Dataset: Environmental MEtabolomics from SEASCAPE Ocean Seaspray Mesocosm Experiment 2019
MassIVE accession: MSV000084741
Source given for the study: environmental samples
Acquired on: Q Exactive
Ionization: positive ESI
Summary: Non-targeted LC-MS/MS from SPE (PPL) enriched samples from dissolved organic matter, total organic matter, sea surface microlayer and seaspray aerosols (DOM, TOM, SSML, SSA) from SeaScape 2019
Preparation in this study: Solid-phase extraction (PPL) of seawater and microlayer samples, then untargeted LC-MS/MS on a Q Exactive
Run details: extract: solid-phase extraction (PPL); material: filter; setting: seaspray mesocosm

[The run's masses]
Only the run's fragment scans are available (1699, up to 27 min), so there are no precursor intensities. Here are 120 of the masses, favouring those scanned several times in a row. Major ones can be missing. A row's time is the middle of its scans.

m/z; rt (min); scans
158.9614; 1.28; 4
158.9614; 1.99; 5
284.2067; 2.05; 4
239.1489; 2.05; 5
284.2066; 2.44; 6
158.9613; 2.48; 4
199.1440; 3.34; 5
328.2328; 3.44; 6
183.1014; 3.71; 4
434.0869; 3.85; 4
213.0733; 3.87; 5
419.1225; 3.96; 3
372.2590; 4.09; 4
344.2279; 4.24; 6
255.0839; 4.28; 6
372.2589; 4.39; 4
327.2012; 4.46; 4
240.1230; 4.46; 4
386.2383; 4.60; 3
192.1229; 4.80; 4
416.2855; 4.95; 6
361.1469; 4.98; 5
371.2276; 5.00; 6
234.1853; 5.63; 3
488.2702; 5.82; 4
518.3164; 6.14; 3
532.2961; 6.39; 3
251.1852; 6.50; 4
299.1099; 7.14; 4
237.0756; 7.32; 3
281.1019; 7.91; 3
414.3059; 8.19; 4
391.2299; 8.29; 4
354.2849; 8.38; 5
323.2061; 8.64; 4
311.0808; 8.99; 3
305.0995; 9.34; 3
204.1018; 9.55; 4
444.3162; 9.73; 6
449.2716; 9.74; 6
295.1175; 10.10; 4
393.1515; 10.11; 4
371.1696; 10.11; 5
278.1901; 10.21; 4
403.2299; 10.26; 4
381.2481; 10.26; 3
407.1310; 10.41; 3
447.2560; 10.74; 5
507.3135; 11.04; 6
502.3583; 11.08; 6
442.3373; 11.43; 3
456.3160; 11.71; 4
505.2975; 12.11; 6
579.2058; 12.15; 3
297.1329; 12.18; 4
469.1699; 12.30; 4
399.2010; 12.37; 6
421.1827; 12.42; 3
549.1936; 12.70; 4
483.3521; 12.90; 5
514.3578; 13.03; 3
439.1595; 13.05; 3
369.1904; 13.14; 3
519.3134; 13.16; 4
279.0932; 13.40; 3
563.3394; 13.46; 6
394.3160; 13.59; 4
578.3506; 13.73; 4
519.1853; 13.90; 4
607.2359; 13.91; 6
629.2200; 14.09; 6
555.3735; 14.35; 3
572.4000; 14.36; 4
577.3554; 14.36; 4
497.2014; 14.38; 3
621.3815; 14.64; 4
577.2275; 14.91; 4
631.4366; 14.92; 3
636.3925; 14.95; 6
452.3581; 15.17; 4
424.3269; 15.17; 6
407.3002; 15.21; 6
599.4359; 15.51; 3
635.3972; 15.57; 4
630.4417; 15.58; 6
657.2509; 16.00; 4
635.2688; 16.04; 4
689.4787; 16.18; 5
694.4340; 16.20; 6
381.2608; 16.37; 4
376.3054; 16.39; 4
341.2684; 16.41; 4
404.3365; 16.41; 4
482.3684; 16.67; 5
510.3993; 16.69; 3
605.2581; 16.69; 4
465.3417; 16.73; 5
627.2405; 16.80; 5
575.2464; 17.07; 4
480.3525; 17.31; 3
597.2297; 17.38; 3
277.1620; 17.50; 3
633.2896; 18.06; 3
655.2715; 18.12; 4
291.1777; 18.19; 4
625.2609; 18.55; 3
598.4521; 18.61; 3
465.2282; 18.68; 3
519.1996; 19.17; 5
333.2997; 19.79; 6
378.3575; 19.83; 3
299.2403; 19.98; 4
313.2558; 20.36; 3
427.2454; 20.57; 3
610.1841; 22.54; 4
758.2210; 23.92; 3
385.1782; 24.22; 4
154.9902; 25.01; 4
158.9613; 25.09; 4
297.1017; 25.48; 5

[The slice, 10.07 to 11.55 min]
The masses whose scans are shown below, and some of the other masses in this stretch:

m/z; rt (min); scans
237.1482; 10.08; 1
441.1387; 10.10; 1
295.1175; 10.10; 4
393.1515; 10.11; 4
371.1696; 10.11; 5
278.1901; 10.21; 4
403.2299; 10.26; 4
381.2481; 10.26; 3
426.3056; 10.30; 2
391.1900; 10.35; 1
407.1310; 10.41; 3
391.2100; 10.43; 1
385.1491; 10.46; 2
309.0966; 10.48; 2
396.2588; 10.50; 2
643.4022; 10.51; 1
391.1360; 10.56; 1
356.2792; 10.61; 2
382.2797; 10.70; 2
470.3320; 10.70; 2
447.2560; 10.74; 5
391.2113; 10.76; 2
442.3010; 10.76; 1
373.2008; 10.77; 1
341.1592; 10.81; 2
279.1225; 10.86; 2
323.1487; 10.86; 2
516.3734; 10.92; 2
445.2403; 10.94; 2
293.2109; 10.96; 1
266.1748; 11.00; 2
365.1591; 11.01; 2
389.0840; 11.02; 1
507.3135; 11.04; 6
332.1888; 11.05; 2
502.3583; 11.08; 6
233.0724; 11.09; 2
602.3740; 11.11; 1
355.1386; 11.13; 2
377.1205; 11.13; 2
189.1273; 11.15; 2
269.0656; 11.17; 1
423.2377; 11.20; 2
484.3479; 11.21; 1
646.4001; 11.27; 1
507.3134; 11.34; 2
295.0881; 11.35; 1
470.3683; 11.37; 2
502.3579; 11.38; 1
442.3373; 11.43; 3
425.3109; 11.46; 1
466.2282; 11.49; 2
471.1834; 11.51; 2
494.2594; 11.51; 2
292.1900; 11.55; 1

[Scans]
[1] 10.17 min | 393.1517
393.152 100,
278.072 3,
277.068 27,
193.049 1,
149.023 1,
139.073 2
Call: Ion C18H26NaO8+, likely [M+Na]+ of C18H26O8; structure open. Estimated probability 0.98. Likely class: Benzene and substituted derivatives.
Peaks:
393.152 C18H26NaO8+ (precursor)
277.068 C12H14NaO6+ (C6H12O2 lost)
193.049 C10H9O4+
139.073 C6H12NaO2+

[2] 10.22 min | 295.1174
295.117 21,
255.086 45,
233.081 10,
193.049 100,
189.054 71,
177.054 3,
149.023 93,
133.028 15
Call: Ion formula C15H19O6+; adduct and structure open. Estimated probability 0.99. Likely class: Benzene and substituted derivatives.
Peaks:
295.117 C15H19O6+ (precursor)
255.086 C12H15O6+ (C3H4 lost)
233.081 C13H13O4+ (C2H6O2 lost)
193.049 C10H9O4+ (C5H10O2 lost)
189.054 C11H9O3+ (C4H10O3 lost)
149.023 C8H5O3+ (C7H14O3 lost)
133.028 C8H5O2+ (C7H14O4 lost)

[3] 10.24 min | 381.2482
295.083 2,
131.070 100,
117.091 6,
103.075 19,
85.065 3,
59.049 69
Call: Ion C18H37O8+, likely [M+H]+ of C18H36O8; structure open. Estimated probability 0.96. Likely class: Organooxygen compounds.
Ranked candidates for C18H36O8 [M+H]+:
CC(O)COC(C)COC(C)COC(C)COC(C)COC(C)C(=O)O (in silico): 0.18
CC(O)COC(C)COC(C)COC(C)C(=O)OC(C)COC(C)CO: 0.05
CC(O)COC(C)COC(C)COC(C)COC(C)COCCC(=O)O: 0.03
something else: 0.74
Peaks:
131.070 C6H11O3+
117.091 C6H13O2+
103.075 C5H11O2+
59.049 C3H7O+

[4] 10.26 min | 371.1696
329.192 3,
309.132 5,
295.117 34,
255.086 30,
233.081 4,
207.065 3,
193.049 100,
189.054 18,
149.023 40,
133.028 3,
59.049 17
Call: Appears at about the same time as scan 1, and the two masses fit one molecule, C18H26O8, as [M+Na]+ there and [M+H]+ here. That would make the ion C18H27O8+.
Peaks:
309.132 C16H21O6+ (C2H6O2 lost)
295.117 C15H19O6+ (C3H8O2 lost)
255.086 C12H15O6+ (C6H12O2 lost)
193.049 C10H9O4+ (C8H18O4 lost)
189.054 C11H9O3+
149.023 C8H5O3+
59.049 C3H7O+

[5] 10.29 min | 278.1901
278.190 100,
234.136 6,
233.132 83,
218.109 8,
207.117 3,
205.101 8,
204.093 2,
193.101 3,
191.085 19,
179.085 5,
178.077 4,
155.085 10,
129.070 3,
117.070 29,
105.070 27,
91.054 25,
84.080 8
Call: Neutral formula C20H23N ([M+H]+); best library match Amitriptyline, SMILES CN(C)CCC=C1c2ccccc2CCc2ccccc21. (Dibenzocycloheptenes).
Peaks:
278.190 C20H24N+ (precursor)
233.132 C18H17+ (C2H7N lost)
207.117 C16H15+ from *C=C1c2ccccc2CCc2ccccc21
205.101 C16H13+ from *C=C1c2ccccc2CCc2ccccc21
193.101 C15H13+ (C5H11N lost)
191.085 C15H11+ (C5H13N lost)
179.085 C14H11+ (C6H13N lost)
155.085 C12H11+ (C8H13N lost)
129.070 C10H9+ (C10H15N lost)
117.070 C9H9+ (C11H15N lost)
105.070 C8H9+ (C12H15N lost)
91.054 C7H7+ benzyl/tropylium
84.080 C5H10N+ (C15H14 lost)

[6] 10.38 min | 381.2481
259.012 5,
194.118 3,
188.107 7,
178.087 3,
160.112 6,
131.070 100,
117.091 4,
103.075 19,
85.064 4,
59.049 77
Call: Ion C18H37O8+, likely [M+H]+ of C18H36O8; structure open. Estimated probability 0.95. Likely class: Organooxygen compounds.
Ranked candidates for C18H36O8 [M+H]+:
CC(O)COC(C)COC(C)COC(C)COC(C)COC(C)C(=O)O (in silico): 0.18
CC(O)COC(C)COC(C)COC(C)C(=O)OC(C)COC(C)CO: 0.05
CC(O)COC(C)COC(C)COC(C)COC(C)COCCC(=O)O: 0.03
something else: 0.74
Peaks:
131.070 C6H11O3+
117.091 C6H13O2+
103.075 C5H11O2+
85.064 C5H9O+
59.049 C3H7O+

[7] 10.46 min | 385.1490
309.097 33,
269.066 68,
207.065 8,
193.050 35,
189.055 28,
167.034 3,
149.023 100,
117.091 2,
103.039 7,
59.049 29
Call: Ion C18H25O9+, likely [M+H]+ of C18H24O9; structure open. Estimated probability 0.94. Likely class: Benzene and substituted derivatives.
Peaks:
309.097 C15H17O7+ (C3H8O2 lost)
269.066 C12H13O7+ (C6H12O2 lost)
207.065 C11H11O4+ (C7H14O5 lost)
193.050 C10H9O4+ (C8H16O5 lost)
189.055 C11H9O3+ (C7H16O6 lost)
149.023 C8H5O3+
103.039 C4H7O3+
59.049 C3H7O+

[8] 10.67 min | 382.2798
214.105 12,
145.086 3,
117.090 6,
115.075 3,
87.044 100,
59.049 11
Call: Ion C18H40NO7+, likely [M+NH4]+ of C18H36O7; structure open. Estimated probability 0.89.
Peaks:
117.090 C6H13O2+
87.044 C4H7O2+
59.049 C3H7O+

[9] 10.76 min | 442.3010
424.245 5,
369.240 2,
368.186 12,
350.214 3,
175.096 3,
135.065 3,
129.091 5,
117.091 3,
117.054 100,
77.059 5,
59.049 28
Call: Ion formula probably C20H44NO9+. Estimated probability 0.51.
Peaks:
129.091 C7H13O2+
117.054 C5H9O3+
77.059 C3H9O2+
59.049 C3H7O+

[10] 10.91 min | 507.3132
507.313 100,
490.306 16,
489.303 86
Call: Ion formula probably C23H48NaO10+. Another ion of the same compound would help confirm this. Estimated probability 0.70.
Peaks:
507.313 C23H48NaO10+ (precursor)
489.303 C23H46NaO9+ (H2O lost)

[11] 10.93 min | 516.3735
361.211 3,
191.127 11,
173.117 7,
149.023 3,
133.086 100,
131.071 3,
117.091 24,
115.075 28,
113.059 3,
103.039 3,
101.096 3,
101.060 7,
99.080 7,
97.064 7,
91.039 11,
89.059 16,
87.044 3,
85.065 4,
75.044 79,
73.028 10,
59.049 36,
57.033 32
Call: Ion C24H54NO10+, likely [M+NH4]+ of C24H50O10; structure open. Estimated probability 0.86.
Peaks:
191.127 C9H19O4+
173.117 C9H17O3+
133.086 C6H13O3+
117.091 C6H13O2+
115.075 C6H11O2+
101.060 C5H9O2+
99.080 C6H11O+
97.064 C6H9O+
91.039 C3H7O3+
89.059 C4H9O2+
85.065 C5H9O+
75.044 C3H7O2+
73.028 C3H5O2+
59.049 C3H7O+
57.033 C3H5O+

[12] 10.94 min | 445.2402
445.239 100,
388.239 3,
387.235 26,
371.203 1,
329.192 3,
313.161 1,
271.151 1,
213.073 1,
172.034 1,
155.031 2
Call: Ion formula probably C20H38NaO9+. Another ion of the same compound would help confirm this. Estimated probability 0.59.
Peaks:
445.239 C20H38NaO9+ (precursor)
387.235 C18H36NaO7+ (C2H2O2 lost)
371.203 C17H32NaO7+ (C3H6O2 lost)
329.192 C15H30NaO6+ (C5H8O3 lost)
271.151 C12H24NaO5+ (C8H14O4 lost)
155.031 C5H8NaO4+

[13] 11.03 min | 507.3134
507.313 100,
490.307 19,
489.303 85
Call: Ion formula probably C23H48NaO10+. Another ion of the same compound would help confirm this. Estimated probability 0.70.
Peaks:
507.313 C23H48NaO10+ (precursor)
489.303 C23H46NaO9+ (H2O lost)

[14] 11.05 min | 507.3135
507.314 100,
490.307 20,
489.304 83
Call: Ion formula probably C23H48NaO10+. Another ion of the same compound would help confirm this. Estimated probability 0.70.
Peaks:
507.314 C23H48NaO10+ (precursor)
489.304 C23H46NaO9+ (H2O lost)

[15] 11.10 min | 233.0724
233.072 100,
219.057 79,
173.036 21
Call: Likely [methoxy(phenyl)phosphoryl]benzene, COP(=O)(c1ccccc1)c1ccccc1 (C13H13O2P, [M+H]+). Estimated probability 0.71.
Ranked candidates for C13H13O2P [M+H]+:
[methoxy(phenyl)phosphoryl]benzene, COP(=O)(c1ccccc1)c1ccccc1: 0.71
something else: 0.29
Peaks:
233.072 C13H14O2P+ (precursor)
219.057 C12H12O2P+ (CH2 lost)

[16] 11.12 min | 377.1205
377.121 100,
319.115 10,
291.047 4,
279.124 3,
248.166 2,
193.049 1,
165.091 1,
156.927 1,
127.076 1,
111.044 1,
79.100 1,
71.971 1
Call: Ion formula probably C17H22NaO8+. Estimated probability 0.58.
Peaks:
377.121 C17H22NaO8+ (precursor)
319.115 C15H20NaO6+ (C2H2O2 lost)
291.047 C12H12NaO7+ (C5H10O lost)
193.049 C10H9O4+ (C7H13NaO4 lost)
165.091 C10H13O2+
127.076 C7H11O2+
111.044 C6H7O2+

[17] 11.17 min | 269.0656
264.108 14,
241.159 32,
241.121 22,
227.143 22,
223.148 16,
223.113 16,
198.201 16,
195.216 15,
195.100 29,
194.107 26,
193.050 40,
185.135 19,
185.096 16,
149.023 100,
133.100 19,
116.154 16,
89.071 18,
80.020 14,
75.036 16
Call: Ion formula probably C12H13O7+. This scan alone may not settle the call.

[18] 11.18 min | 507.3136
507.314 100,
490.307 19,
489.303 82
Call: Ion formula probably C23H48NaO10+. Another ion of the same compound would help confirm this. Estimated probability 0.70.
Peaks:
507.314 C23H48NaO10+ (precursor)
489.303 C23H46NaO9+ (H2O lost)

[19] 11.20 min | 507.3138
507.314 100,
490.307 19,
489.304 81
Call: Ion formula probably C23H48NaO10+. Another ion of the same compound would help confirm this. Estimated probability 0.70.
Peaks:
507.314 C23H48NaO10+ (precursor)
489.304 C23H46NaO9+ (H2O lost)

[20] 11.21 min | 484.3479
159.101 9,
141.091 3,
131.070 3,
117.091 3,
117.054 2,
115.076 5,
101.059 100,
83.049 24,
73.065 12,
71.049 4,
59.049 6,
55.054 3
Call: Ion C23H50NO9+, likely [M+NH4]+ of C23H46O9; structure open. Estimated probability 0.89.
Peaks:
159.101 C8H15O3+
115.076 C6H11O2+
101.059 C5H9O2+
83.049 C5H7O+
73.065 C4H9O+
59.049 C3H7O+

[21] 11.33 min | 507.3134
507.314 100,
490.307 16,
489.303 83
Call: Ion formula probably C23H48NaO10+. Another ion of the same compound would help confirm this. Estimated probability 0.70.
Peaks:
507.314 C23H48NaO10+ (precursor)
489.303 C23H46NaO9+ (H2O lost)

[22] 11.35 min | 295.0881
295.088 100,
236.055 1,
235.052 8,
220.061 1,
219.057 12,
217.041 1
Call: [M+H]+ of C18H15O2P; a weak lead is O=P(Oc1ccccc1)(c1ccccc1)c1ccccc1 or something close to it. Estimated probability 0.52. Likely class: Benzene and substituted derivatives.
Ranked candidates for C18H15O2P [M+H]+:
O=P(Oc1ccccc1)(c1ccccc1)c1ccccc1: 0.43
something else: 0.57
Peaks:
295.088 C18H16O2P+ (precursor)
219.057 C12H12O2P+ (C6H4 lost)
217.041 C12H10O2P+ (C6H6 lost)

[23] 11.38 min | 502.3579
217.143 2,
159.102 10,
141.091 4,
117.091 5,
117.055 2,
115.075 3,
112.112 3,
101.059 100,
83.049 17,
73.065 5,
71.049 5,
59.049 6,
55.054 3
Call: Ion formula probably C23H52NO10+. Estimated probability 0.72.
Peaks:
159.102 C8H15O3+
141.091 C8H13O2+
117.091 C6H13O2+
101.059 C5H9O2+
83.049 C5H7O+
73.065 C4H9O+
71.049 C4H7O+
59.049 C3H7O+

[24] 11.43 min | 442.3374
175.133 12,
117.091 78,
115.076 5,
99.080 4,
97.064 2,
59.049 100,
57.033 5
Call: Likely PPG (7), CC(O)COC(C)COC(C)COC(C)COC(C)COC(C)COC(C)CO (C21H44O8, [M+NH4]+). Estimated probability 0.85. Likely class: Organooxygen compounds.
Ranked candidates for C21H44O8 [M+NH4]+:
PPG (7), CC(O)COC(C)COC(C)COC(C)COC(C)COC(C)COC(C)CO: 0.85
CC(O)COCC(C)OCC(C)OCC(C)OCC(C)OCC(C)OCC(C)O: 0.03
something else: 0.12
Peaks:
175.133 C9H19O3+
117.091 C6H13O2+
115.076 C6H11O2+
99.080 C6H11O+
59.049 C3H7O+
57.033 C3H5O+

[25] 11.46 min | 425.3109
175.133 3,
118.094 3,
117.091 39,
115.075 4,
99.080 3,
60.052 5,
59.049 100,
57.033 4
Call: Elutes with scan 24, and the two masses fit one molecule, C21H44O8, as [M+NH4]+ there and [M+H]+ here. [M+H]+ of PPG (7) (C21H44O8); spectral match. CC(O)COC(C)COC(C)COC(C)COC(C)COC(C)COC(C)CO. Belongs to Organooxygen compounds.
Peaks:
175.133 C9H19O3+
117.091 C6H13O2+
115.075 C6H11O2+
59.049 C3H7O+
57.033 C3H5O+

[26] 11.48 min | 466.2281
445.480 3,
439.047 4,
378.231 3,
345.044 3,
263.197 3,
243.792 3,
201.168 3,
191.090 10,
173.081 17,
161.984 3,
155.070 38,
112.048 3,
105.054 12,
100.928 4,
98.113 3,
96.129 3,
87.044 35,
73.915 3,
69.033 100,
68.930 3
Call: Tentatively CC(O)CC(=O)OC(C)CC(=O)OC(C)CC(=O)OC(C)CC(=O)OC(C)CC(=O)O (C20H32O11, [M+NH4]+). Estimated probability 0.65. Likely class: Carboxylic acids and derivatives.
Ranked candidates for C20H32O11 [M+NH4]+:
CC(O)CC(=O)OC(C)CC(=O)OC(C)CC(=O)OC(C)CC(=O)OC(C)CC(=O)O: 0.65
something else: 0.35
Peaks:
191.090 C8H15O5+
173.081 C8H13O4+
155.070 C8H11O3+
105.054 C4H9O3+
87.044 C4H7O2+
69.033 C4H5O+

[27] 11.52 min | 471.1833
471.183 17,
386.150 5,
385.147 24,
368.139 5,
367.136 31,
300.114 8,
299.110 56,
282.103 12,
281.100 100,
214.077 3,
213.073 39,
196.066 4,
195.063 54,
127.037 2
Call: Comes out with scan 26, and the two masses fit one molecule, C20H32O11, as [M+NH4]+ there and [M+Na]+ here. Likely CC(O)CC(=O)OC(C)CC(=O)OC(C)CC(=O)OC(C)CC(=O)OC(C)CC(=O)O (C20H32O11, [M+Na]+). Estimated probability 0.78. Likely class: Carboxylic acids and derivatives.
Ranked candidates for C20H32O11 [M+Na]+:
CC(O)CC(=O)OC(C)CC(=O)OC(C)CC(=O)OC(C)CC(=O)OC(C)CC(=O)O: 0.78
something else: 0.22
Peaks:
471.183 C20H32NaO11+ (precursor)
385.147 C16H26NaO9+ (C4H6O2 lost)
367.136 C16H24NaO8+ (C4H8O3 lost)
299.110 C12H20NaO7+ (C8H12O4 lost)
281.100 C12H18NaO6+ (C8H14O5 lost)
213.073 C8H14NaO5+
195.063 C8H12NaO4+

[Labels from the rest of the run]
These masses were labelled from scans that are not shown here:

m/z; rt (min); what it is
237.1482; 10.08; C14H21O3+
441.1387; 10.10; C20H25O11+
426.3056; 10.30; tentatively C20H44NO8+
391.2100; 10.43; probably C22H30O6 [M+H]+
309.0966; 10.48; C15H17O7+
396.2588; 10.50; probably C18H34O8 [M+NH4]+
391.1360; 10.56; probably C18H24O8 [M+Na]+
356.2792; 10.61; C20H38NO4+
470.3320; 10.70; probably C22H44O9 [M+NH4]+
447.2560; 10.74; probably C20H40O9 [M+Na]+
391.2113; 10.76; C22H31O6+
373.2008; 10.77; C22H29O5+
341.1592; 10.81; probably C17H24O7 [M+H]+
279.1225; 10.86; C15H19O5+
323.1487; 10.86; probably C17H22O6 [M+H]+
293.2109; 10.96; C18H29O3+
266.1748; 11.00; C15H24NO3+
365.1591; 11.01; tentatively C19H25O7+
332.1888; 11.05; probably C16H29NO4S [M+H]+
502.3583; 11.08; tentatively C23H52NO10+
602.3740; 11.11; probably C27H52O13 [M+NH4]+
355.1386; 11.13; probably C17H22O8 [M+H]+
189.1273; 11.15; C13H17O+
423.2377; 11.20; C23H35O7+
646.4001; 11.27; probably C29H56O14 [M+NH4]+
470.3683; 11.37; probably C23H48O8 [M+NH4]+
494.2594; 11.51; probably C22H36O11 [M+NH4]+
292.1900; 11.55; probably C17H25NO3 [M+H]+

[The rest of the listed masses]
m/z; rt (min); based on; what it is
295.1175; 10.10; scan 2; C15H19O6+
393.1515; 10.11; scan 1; probably C18H26O8 [M+Na]+
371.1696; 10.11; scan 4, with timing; probably [M+H]+ of the molecule that gives 393.1515 (C18H26O8)
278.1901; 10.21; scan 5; putatively Amitriptyline, C20H23N [M+H]+
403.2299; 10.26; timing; probably [M+Na]+ of the molecule that gives 381.2481 (C18H36O8)
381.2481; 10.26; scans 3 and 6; probably C18H36O8 [M+H]+
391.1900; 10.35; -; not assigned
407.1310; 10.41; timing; probably [M+Na]+ of the molecule that gives 385.1491 (C18H24O9)
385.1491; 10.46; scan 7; probably C18H24O9 [M+H]+
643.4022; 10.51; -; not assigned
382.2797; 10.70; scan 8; probably C18H36O7 [M+NH4]+
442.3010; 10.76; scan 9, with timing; probably [M+NH4]+ of the molecule that gives 447.2560 (C20H40O9)
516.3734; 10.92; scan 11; probably C24H50O10 [M+NH4]+
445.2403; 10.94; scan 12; tentatively C20H38NaO9+
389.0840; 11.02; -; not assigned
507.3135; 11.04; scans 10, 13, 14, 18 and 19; tentatively C23H48NaO10+
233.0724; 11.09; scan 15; likely [methoxy(phenyl)phosphoryl]benzene, C13H13O2P [M+H]+, usually a lab contaminant
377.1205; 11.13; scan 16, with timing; probably [M+Na]+ of the molecule that gives 355.1386 (C17H22O8)
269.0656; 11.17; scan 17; tentatively C12H13O7+
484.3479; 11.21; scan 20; probably C23H46O9 [M+NH4]+
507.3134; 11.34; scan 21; tentatively C23H48NaO10+
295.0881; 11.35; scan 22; tentatively O=P(Oc1ccccc1)(c1ccccc1)c1ccccc1 or an isomer, C18H15O2P [M+H]+, usually a lab contaminant
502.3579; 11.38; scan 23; tentatively C23H52NO10+
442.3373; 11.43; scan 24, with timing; probably [M+NH4]+ of the molecule that gives 425.3109 (putatively PPG (7)), usually a lab contaminant
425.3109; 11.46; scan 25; putatively PPG (7), C21H44O8 [M+H]+, usually a lab contaminant
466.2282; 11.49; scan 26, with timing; probably [M+NH4]+ of the molecule that gives 471.1834 (C20H32O11)
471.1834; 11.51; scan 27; likely CC(O)CC(=O)OC(C)CC(=O)OC(C)CC(=O)OC(C)CC(=O)OC(C)CC(=O)O, C20H32O11 [M+Na]+

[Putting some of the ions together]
- At 10.11 min, 2 masses probably come from one molecule, C18H26O8: 393.1515 [M+Na]+ and 371.1696 [M+H]+.
- At 10.26 min, 2 masses probably come from one molecule, C18H36O8: 381.2481 [M+H]+ and 403.2299 [M+Na]+.
- At 10.46 min, 2 masses probably come from one molecule, C18H24O9: 385.1491 [M+H]+ and 407.1310 [M+Na]+.
- At 10.74 min, 2 masses probably come from one molecule, C20H40O9: 447.2560 [M+Na]+ and 442.3010 [M+NH4]+.
- At 11.13 min, 2 masses probably come from one molecule, C17H22O8: 355.1386 [M+H]+ and 377.1205 [M+Na]+.
- At 11.46 min, 2 masses probably come from one molecule, putatively PPG (7) (C21H44O8), usually a lab contaminant: 425.3109 [M+H]+ and 442.3373 [M+NH4]+.
- At 11.51 min, 2 masses probably come from one molecule, likely CC(O)CC(=O)OC(C)CC(=O)OC(C)CC(=O)OC(C)CC(=O)OC(C)CC(=O)O (C20H32O11): 471.1834 [M+Na]+ and 466.2282 [M+NH4]+.